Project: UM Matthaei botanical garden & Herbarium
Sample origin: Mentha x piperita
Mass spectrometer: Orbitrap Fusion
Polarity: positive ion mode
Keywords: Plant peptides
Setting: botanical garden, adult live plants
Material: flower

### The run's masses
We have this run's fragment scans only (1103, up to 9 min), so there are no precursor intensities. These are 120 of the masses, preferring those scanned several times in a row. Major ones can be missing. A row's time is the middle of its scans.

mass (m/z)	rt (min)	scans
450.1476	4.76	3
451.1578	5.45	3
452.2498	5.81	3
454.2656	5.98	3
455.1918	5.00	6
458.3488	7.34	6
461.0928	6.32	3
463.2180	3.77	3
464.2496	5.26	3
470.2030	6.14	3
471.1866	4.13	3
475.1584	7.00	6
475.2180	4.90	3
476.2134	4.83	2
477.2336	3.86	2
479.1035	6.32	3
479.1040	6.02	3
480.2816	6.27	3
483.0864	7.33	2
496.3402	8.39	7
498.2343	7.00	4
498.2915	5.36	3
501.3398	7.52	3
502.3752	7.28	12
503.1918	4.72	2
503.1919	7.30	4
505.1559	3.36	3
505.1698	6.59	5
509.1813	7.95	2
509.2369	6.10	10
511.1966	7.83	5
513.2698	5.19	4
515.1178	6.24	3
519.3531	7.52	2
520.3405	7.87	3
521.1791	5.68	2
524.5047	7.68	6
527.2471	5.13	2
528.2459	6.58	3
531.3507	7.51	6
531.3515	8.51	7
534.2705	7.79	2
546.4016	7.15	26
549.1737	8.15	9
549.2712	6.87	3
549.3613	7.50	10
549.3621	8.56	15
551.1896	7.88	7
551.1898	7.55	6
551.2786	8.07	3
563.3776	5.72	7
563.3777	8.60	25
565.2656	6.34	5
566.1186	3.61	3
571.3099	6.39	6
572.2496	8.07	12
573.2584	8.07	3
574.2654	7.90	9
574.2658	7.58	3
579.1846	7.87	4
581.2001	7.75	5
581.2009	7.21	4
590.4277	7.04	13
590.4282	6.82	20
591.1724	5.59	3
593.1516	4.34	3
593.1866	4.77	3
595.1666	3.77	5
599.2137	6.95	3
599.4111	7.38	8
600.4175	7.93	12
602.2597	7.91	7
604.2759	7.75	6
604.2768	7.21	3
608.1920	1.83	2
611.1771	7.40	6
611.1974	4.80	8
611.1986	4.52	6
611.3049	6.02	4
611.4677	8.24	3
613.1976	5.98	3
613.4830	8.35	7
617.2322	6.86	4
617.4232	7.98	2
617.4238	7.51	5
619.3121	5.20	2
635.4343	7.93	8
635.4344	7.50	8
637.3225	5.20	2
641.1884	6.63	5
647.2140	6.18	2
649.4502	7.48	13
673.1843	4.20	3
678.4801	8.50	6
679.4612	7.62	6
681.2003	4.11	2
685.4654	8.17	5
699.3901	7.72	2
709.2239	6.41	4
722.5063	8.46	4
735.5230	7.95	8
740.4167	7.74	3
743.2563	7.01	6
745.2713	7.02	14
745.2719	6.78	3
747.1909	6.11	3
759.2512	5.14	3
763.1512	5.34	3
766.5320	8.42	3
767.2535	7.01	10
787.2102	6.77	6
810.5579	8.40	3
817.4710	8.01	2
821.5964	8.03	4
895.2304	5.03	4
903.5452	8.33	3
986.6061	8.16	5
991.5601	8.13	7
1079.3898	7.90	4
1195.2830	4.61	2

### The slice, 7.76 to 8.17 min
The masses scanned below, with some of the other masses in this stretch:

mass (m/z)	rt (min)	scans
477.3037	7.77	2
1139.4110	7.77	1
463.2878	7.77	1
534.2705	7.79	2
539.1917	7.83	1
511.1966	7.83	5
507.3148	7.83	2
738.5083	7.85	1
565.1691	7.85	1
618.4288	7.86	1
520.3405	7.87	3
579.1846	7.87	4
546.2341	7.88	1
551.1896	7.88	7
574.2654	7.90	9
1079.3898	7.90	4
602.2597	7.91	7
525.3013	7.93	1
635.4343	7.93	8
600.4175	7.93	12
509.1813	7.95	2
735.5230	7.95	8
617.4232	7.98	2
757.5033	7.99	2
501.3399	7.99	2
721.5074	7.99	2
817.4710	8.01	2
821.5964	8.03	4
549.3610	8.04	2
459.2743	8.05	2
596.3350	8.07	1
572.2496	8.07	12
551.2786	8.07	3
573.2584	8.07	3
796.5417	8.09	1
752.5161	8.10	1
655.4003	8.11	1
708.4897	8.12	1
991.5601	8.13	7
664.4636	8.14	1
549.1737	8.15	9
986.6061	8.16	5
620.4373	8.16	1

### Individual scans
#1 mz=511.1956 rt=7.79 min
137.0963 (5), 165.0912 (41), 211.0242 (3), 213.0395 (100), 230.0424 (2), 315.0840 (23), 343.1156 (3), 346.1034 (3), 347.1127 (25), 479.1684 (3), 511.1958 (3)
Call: Formula candidates: C26H32NaO9+ 0.17. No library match.

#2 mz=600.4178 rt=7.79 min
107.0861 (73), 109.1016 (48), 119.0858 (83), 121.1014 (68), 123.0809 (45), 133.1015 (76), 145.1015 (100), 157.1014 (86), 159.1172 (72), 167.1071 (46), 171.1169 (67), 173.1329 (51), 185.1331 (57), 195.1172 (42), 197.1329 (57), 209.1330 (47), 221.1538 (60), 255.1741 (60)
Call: By mass alone: 173.1329 C13H17+, 171.1169 C13H15+, 159.1172 C12H15+, 157.1014 C12H13+, 145.1015 C11H13+, 133.1015 C10H13+, 123.0809 C8H11O+, 121.1014 C9H13+, 119.0858 C9H11+, 109.1016 C8H13+, 107.0861 C8H11+. Formula candidates: C36H59NO4P+ 0.23. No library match.

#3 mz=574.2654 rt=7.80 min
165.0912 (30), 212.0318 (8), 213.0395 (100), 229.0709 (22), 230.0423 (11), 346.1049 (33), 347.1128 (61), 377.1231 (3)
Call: Tentative composition C34H37N3NaO4+. Another ion of the same compound would help confirm this.
Fragment ions: 165.0912 C10H13O2+; 212.0318 C10H7NNaO3+; 213.0395 C10H8NNaO3+•; 229.0709 C11H12NNaO3+•; 230.0423 C10H9NNaO4+; 346.1049 C19H17NNaO4+; 347.1128 C19H18NNaO4+•

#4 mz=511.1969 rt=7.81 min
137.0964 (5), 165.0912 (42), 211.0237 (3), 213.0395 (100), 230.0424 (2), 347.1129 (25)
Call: Formula only (level 4): C28H30O9, [M+H]+.
Fragment ions: 137.0964 C9H13O+; 165.0912 C10H13O2+; 213.0395 C9H9O6+; 347.1129 C18H19O7+

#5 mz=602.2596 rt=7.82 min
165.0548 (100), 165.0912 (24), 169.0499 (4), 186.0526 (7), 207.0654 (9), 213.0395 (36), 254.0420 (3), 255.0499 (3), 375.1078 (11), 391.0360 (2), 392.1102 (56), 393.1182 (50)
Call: Formula candidates: C31H40NO11+ 0.66. Assuming C31H40NO11+: assigned ions: 393.1182 C19H21O9+, 375.1078 C19H19O8+, 213.0395 C9H9O6+, 207.0654 C11H11O4+, 165.0912 C10H13O2+, 165.0548 C9H9O3+. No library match.

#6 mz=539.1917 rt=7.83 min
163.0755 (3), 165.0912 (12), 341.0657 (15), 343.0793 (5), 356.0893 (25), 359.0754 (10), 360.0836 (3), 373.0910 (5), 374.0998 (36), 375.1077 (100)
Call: Ion C29H31O10+; neutral C29H30O10, RDBE 15; structure open.
Fragment ions: 165.0912 C10H13O2+; 341.0657 C18H13O7+; 356.0893 C19H16O7+•; 359.0754 C18H15O8+; 373.0910 C19H17O8+; 374.0998 C19H18O8+•; 375.1077 C19H19O8+

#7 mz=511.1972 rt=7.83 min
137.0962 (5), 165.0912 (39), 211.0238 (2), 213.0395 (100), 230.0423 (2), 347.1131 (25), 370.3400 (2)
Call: The ion is best explained as C28H31O9+.
Fragment ions: 137.0962 C9H13O+; 165.0912 C10H13O2+; 213.0395 C9H9O6+; 347.1131 C18H19O7+

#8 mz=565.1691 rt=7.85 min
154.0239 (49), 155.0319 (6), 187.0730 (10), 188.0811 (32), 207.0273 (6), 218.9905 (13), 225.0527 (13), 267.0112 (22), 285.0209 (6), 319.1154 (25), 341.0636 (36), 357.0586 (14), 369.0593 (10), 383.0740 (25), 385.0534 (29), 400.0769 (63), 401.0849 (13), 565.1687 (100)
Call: Formula candidates: C28H30NaO11+ 0.12. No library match.

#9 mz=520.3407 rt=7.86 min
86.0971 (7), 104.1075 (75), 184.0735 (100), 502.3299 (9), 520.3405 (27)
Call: Fragments are those of a lysophosphatidylcholine. Mass fits LPC 18:2, C26H50NO7P, as [M+H]+.
Fragment ions: 86.0971 C5H12N+; 104.1075 C5H14NO+; 184.0735 C5H15NO4P+; 502.3299 C26H49NO6P+; 520.3405 precursor

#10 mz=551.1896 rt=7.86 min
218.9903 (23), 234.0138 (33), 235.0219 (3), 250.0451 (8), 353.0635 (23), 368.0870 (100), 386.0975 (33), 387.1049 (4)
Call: C28H32NaO10+; most likely C28H32O10 as [M+Na]+. No structure assigned.
Fragment ions: 234.0138 C9H7NaO6+•; 353.0635 C17H14NaO7+; 368.0870 C18H17NaO7+•; 386.0975 C18H19NaO8+•; 387.1049 C18H20NaO8+

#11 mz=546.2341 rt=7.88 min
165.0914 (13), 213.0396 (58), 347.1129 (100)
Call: Elutes with scan 10, and the two masses fit one molecule, C28H32O10, as [M+Na]+ there and [M+NH4]+ here. The ion is then C28H36NO10+.
Fragment ions: 165.0914 C10H13O2+; 213.0396 C9H9O6+; 347.1129 C18H19O7+

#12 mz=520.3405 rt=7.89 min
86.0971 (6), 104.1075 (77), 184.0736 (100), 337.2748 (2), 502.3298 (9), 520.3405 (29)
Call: lysophosphatidylcholine; LPC 18:2; C26H50NO7P; [M+H]+.
Fragment ions: 86.0971 C5H12N+; 104.1075 C5H14NO+; 184.0736 C5H15NO4P+; 502.3298 C26H49NO6P+; 520.3405 precursor

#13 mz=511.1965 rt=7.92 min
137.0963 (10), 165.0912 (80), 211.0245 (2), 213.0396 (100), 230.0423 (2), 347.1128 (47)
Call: Level 4: C28H31O9+.
Fragment ions: 137.0963 C9H13O+; 165.0912 C10H13O2+; 213.0396 C9H9O6+; 347.1128 C18H19O7+

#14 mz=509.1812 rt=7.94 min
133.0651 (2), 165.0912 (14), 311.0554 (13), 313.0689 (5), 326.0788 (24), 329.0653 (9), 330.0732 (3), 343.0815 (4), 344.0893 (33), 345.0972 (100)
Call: Level 4: C28H28O9 | [M+H]+.
Fragment ions: 165.0912 C10H13O2+; 311.0554 C17H11O6+; 326.0788 C18H14O6+•; 329.0653 C17H13O7+; 343.0815 C18H15O7+; 344.0893 C18H16O7+•; 345.0972 C18H17O7+

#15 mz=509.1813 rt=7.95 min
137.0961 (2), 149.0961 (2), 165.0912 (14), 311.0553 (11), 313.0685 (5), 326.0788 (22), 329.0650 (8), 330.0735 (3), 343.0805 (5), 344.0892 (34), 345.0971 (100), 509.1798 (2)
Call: Best formula C28H28O9 as [M+H]+; not identified further.
Fragment ions: 165.0912 C10H13O2+; 311.0553 C17H11O6+; 326.0788 C18H14O6+•; 329.0650 C17H13O7+; 343.0805 C18H15O7+; 344.0892 C18H16O7+•; 345.0971 C18H17O7+; 509.1798 precursor

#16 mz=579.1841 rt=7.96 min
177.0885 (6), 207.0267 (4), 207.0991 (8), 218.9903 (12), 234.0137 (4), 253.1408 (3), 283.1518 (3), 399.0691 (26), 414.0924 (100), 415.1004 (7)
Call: Formula candidates: C29H32NaO11+ 0.60. If right, neutral C29H32O11, [M+Na]+. Assuming C29H32NaO11+: assigned ions: 415.1004 C19H20NaO9+, 399.0691 C18H16NaO9+, 207.0991 C10H16NaO3+, 207.0267 C8H8NaO5+, 177.0885 C9H14NaO2+. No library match.

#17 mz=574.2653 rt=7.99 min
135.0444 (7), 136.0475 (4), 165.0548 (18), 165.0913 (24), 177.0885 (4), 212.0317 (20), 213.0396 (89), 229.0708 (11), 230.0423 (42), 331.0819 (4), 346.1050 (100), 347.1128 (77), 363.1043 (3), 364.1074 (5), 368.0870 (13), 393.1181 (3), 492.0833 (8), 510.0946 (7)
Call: C30H40NO10+; most likely C30H36O10 as [M+NH4]+. No structure assigned. Another ion of the same compound would help confirm this.
Fragment ions: 135.0444 C8H7O2+; 165.0548 C9H9O3+; 165.0913 C10H13O2+; 212.0317 C9H8O6+•; 213.0396 C9H9O6+; 229.0708 C10H13O6+; 230.0423 C9H10O7+•; 346.1050 C18H18O7+•; 347.1128 C18H19O7+

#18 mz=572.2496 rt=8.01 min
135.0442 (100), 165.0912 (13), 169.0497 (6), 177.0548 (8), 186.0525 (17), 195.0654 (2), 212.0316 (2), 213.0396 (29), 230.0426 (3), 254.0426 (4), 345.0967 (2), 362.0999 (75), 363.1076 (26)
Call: Formula candidates: C30H38NO10+ 0.76. Assuming C30H38NO10+: assigned ions: 363.1076 C18H19O8+, 213.0396 C9H9O6+, 177.0548 C10H9O3+, 169.0497 C8H9O4+, 165.0912 C10H13O2+, 135.0442 C8H7O2+. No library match.

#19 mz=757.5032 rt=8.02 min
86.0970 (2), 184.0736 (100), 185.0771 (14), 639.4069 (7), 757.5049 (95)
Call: Formula candidates: C40H75N2O7P2+ 0.16. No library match.

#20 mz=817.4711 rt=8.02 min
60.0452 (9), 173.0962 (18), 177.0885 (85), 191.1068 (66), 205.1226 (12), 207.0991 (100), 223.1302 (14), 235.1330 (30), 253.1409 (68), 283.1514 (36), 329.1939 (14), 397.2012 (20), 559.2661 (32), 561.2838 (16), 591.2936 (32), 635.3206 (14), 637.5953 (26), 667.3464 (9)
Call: By mass alone: 60.0452 C2H6NO+. Formula: undetermined. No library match.

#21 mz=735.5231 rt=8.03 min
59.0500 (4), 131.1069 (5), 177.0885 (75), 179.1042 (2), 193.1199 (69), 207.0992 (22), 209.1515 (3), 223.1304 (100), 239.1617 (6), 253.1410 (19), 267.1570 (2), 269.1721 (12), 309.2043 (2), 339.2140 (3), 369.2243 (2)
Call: Tentative composition C37H76NaO12+. Another ion of the same compound would help confirm this.
Fragment ions: 131.1069 C7H15O2+; 239.1617 C12H24NaO3+; 269.1721 C13H26NaO4+

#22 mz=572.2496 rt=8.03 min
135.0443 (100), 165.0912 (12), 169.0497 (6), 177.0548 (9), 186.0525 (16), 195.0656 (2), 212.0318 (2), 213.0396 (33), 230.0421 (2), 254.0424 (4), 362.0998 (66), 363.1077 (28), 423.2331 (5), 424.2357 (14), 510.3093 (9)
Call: Formula candidates: C30H38NO10+ 0.71. Assuming C30H38NO10+: fragment formulas: 424.2357 C22H34NO7+, 363.1077 C18H19O8+, 213.0396 C9H9O6+, 177.0548 C10H9O3+, 169.0497 C8H9O4+, 165.0912 C10H13O2+, 135.0443 C8H7O2+. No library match.

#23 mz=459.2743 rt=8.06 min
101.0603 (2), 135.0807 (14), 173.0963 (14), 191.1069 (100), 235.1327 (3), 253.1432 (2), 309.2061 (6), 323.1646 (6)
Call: Likely CCCCOCCOCC(O)COc1ccc(C(C)(C)c2ccc(OCC3CO3)cc2)cc1 (C27H38O6, [M+H]+). Likely class: Benzene and substituted derivatives.
Fragment ions: 135.0807 C9H11O+; 173.0963 C12H13O+; 191.1069 C12H15O2+ (piece *C(C)(C)c1ccc(OCC2CO2)cc1); 309.2061 C18H29O4+ (piece *C(C)(C)c1ccc(OCC(O)COCCOCCCC)cc1)
Structure candidates for C27H38O6 [M+H]+, most likely first: CCCCOCCOCC(O)COc1ccc(C(C)(C)c2ccc(OCC3CO3)cc2)cc1 0.70; something else 0.30

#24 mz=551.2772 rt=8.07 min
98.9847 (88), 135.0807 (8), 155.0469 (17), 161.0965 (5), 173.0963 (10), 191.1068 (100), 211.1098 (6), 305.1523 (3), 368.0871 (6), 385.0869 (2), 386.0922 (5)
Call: C29H44O8P+; most likely C29H43O8P as [M+H]+. No structure assigned.
Fragment ions: 98.9847 H4O4P+; 135.0807 C9H11O+; 155.0469 C4H12O4P+; 161.0965 C11H13O+; 173.0963 C12H13O+; 191.1068 C12H15O2+; 211.1098 C8H20O4P+
Structure candidates for C29H43O8P [M+H]+, most likely first: CCCCOP(=O)(OCCCC)OCC(O)COc1ccc(C(C)(C)c2ccc(OCC3CO3)cc2)cc1 (in silico) 0.20; something else 0.80

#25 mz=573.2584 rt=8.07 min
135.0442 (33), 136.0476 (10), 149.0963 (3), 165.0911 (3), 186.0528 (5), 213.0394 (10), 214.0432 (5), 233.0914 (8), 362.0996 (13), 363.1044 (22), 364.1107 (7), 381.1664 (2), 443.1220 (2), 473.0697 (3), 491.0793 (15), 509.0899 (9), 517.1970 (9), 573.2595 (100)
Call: Comes out with scan 24, and together they fit one molecule, C29H43O8P, as [M+H]+ there and [M+Na]+ here. That would make the ion C29H43NaO8P+.

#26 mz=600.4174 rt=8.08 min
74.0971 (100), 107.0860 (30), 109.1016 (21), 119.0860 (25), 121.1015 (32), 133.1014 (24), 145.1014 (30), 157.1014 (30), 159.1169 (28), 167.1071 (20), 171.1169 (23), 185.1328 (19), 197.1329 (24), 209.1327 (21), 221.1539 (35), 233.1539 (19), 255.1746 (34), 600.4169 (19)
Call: By mass alone: 171.1169 C13H15+, 159.1169 C12H15+, 157.1014 C12H13+, 145.1014 C11H13+, 133.1014 C10H13+, 121.1015 C9H13+, 119.0860 C9H11+, 109.1016 C8H13+, 107.0860 C8H11+, 74.0971 C4H12N+. Formula candidates: C36H59NO4P+ 0.22. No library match.

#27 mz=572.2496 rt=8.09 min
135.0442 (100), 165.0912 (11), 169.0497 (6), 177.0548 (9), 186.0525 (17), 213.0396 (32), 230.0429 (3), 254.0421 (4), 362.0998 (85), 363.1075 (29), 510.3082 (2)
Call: Tentative composition C30H38NO10+. Another ion of the same compound would help confirm this.
Fragment ions: 135.0442 C8H7O2+; 165.0912 C10H13O2+; 169.0497 C8H9O4+; 177.0548 C10H9O3+; 186.0525 C8H10O5+•; 213.0396 C9H9O6+; 362.0998 C18H18O8+•; 363.1075 C18H19O8+

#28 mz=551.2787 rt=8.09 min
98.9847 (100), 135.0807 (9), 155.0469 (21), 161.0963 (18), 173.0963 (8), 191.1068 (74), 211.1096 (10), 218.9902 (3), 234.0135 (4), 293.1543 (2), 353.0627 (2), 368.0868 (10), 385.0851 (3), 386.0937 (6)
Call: C29H44O8P+; most likely C29H43O8P as [M+H]+. No structure assigned.
Fragment ions: 98.9847 H4O4P+; 135.0807 C9H11O+; 155.0469 C4H12O4P+; 161.0963 C11H13O+; 173.0963 C12H13O+; 191.1068 C12H15O2+; 211.1096 C8H20O4P+
Structure candidates for C29H43O8P [M+H]+, most likely first: CCCCOP(=O)(OCCCC)OCC(O)COc1ccc(C(C)(C)c2ccc(OCC3CO3)cc2)cc1 (in silico) 0.20; something else 0.80

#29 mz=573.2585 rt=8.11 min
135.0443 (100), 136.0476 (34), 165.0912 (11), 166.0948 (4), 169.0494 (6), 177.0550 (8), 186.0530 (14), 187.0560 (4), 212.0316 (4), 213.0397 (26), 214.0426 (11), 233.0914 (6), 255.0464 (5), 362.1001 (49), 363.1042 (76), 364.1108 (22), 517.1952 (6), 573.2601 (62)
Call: Elutes with scan 24, and together they fit one molecule, C29H43O8P, as [M+H]+ there and [M+Na]+ here. The ion is then C29H43NaO8P+.

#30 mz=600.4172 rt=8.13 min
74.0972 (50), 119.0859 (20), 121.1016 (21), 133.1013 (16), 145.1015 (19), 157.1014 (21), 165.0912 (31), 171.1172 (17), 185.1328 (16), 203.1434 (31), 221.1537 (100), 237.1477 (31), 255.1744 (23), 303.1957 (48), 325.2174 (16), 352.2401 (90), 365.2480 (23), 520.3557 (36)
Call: By mass alone: 171.1172 C13H15+, 157.1014 C12H13+, 145.1015 C11H13+, 133.1013 C10H13+, 121.1016 C9H13+, 119.0859 C9H11+, 74.0972 C4H12N+. Formula: undetermined. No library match.

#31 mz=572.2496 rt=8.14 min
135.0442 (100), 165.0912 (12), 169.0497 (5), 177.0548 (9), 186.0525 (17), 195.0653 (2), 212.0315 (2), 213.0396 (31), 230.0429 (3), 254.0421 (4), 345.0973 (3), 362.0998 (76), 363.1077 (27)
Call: Tentative composition C30H38NO10+. Another ion of the same compound would help confirm this.
Fragment ions: 135.0442 C8H7O2+; 165.0912 C10H13O2+; 169.0497 C8H9O4+; 177.0548 C10H9O3+; 186.0525 C8H10O5+•; 213.0396 C9H9O6+; 362.0998 C18H18O8+•; 363.1077 C18H19O8+

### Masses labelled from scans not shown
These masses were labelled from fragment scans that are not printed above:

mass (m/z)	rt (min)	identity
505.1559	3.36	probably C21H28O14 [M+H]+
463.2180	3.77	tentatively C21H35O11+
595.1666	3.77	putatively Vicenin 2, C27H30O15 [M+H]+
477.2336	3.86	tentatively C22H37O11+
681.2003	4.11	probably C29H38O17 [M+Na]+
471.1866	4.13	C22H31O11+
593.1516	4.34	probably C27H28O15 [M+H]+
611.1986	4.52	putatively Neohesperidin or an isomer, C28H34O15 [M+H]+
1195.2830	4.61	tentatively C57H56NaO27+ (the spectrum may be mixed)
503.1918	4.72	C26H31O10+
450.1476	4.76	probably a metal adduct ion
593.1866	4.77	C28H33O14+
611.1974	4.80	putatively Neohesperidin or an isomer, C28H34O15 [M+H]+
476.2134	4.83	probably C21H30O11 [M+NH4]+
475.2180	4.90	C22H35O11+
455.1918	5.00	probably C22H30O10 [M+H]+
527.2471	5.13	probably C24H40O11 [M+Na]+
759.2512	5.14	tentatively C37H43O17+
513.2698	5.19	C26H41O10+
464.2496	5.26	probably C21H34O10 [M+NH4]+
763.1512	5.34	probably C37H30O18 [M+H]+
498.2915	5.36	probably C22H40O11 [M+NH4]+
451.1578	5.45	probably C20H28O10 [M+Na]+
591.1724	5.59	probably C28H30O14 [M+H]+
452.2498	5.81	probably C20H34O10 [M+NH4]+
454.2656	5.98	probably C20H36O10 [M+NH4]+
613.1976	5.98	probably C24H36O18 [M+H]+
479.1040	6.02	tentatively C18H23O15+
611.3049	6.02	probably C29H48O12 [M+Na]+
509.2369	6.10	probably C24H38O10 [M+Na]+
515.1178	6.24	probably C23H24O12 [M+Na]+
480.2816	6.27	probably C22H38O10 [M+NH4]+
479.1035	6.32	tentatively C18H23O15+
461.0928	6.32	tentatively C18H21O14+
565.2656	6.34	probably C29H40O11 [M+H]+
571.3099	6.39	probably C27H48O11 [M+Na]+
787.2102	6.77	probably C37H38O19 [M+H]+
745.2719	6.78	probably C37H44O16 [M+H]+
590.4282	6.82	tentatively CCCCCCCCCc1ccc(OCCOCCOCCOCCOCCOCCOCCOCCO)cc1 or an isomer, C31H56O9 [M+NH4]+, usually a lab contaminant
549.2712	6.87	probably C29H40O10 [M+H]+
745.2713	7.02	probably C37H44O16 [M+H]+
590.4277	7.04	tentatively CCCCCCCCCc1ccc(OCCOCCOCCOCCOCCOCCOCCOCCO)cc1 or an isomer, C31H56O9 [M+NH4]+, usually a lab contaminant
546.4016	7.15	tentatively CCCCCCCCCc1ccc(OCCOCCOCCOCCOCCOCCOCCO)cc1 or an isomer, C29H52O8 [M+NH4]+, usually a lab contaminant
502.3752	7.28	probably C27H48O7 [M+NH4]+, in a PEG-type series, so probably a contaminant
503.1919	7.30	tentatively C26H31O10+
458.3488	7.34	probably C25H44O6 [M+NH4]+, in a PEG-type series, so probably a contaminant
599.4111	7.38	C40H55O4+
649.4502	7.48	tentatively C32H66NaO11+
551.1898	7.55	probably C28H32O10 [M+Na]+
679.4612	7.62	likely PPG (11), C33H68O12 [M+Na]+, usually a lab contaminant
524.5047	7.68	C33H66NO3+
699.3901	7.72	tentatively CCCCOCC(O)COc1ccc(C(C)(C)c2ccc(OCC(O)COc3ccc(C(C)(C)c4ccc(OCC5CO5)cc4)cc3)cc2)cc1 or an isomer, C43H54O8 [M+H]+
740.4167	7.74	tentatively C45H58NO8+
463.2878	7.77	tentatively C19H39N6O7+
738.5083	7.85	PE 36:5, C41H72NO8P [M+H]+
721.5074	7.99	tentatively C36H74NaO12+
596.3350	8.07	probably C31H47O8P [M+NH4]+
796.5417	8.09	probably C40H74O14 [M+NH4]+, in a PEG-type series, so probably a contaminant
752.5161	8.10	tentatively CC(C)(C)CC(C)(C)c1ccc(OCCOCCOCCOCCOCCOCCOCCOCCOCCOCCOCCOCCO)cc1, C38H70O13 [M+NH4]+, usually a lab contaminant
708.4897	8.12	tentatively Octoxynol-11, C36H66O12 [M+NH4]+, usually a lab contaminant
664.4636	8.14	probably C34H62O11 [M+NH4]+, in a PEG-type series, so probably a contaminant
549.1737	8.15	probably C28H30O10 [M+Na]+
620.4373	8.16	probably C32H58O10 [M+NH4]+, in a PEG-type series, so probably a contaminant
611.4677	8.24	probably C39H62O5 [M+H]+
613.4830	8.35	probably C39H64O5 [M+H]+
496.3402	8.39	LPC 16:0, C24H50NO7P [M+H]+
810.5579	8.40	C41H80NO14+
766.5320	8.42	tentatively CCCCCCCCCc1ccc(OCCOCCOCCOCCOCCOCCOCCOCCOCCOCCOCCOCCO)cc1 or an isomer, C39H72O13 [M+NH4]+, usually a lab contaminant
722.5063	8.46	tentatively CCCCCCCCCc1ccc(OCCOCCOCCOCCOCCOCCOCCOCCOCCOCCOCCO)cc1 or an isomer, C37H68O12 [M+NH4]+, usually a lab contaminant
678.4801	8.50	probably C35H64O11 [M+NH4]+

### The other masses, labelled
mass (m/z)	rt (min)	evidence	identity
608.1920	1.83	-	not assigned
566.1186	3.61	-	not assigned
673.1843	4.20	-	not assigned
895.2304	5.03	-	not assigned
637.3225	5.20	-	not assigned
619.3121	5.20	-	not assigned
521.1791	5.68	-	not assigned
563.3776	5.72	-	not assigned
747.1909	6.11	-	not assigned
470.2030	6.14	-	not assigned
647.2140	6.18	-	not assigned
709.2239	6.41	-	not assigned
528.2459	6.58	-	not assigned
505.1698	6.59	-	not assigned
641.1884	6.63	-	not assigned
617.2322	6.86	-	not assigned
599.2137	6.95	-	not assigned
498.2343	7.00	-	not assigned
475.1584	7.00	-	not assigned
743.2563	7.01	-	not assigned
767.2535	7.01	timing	probably [M+Na]+ of the molecule that gives 745.2713 (C37H44O16)
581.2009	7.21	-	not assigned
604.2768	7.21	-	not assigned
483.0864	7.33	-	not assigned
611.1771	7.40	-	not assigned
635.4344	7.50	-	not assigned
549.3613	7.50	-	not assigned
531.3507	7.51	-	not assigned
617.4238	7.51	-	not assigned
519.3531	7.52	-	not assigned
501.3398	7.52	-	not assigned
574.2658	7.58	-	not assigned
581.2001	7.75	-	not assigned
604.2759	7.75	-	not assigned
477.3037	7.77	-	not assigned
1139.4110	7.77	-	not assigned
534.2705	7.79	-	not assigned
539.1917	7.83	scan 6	C29H31O10+
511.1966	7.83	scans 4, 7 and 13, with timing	probably [M+H-H2O]+ of the molecule that gives 546.2341 (C28H32O10)
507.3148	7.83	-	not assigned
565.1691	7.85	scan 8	not assigned
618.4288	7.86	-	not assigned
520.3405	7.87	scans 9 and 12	LPC 18:2, C26H50NO7P [M+H]+
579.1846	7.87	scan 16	not assigned
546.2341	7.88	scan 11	probably C28H32O10 [M+NH4]+
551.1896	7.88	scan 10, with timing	probably [M+Na]+ of the molecule that gives 546.2341 (C28H32O10)
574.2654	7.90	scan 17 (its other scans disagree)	probably C30H36O10 [M+NH4]+
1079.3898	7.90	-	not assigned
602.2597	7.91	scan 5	not assigned
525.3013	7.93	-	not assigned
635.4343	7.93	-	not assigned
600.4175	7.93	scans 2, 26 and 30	not assigned
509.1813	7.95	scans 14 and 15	probably C28H28O9 [M+H]+
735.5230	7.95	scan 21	tentatively C37H76NaO12+
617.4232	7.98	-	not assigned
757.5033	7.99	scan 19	not assigned
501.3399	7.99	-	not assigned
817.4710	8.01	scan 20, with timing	probably [M+K]+ of the molecule that gives 796.5417 (C40H74O14), in a PEG-type series, so probably a contaminant
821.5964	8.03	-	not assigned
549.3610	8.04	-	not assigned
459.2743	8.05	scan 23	likely CCCCOCCOCC(O)COc1ccc(C(C)(C)c2ccc(OCC3CO3)cc2)cc1, C27H38O6 [M+H]+, usually a lab contaminant
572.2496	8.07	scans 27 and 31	tentatively C30H38NO10+
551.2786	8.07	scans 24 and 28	probably C29H43O8P [M+H]+
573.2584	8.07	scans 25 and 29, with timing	probably [M+Na]+ of the molecule that gives 551.2786 (C29H43O8P)
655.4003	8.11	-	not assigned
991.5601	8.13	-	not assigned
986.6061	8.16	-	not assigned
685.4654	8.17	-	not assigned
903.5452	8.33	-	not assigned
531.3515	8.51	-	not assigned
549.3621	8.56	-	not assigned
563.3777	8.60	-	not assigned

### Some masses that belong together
- At 7.02 min, 2 masses probably come from one molecule, C37H44O16: 745.2713 [M+H]+ and 767.2535 [M+Na]+.
- At 7.88 min, 3 masses probably come from one molecule, C28H32O10: 546.2341 [M+NH4]+, 551.1896 [M+Na]+ and 511.1966 [M+H-H2O]+.
- At 8.07 min, 2 masses probably come from one molecule, C29H43O8P: 551.2786 [M+H]+ and 573.2584 [M+Na]+.
- At 8.09 min, 2 masses probably come from one molecule, C40H74O14, in a PEG-type series, so probably a contaminant: 796.5417 [M+NH4]+ and 817.4710 [M+K]+.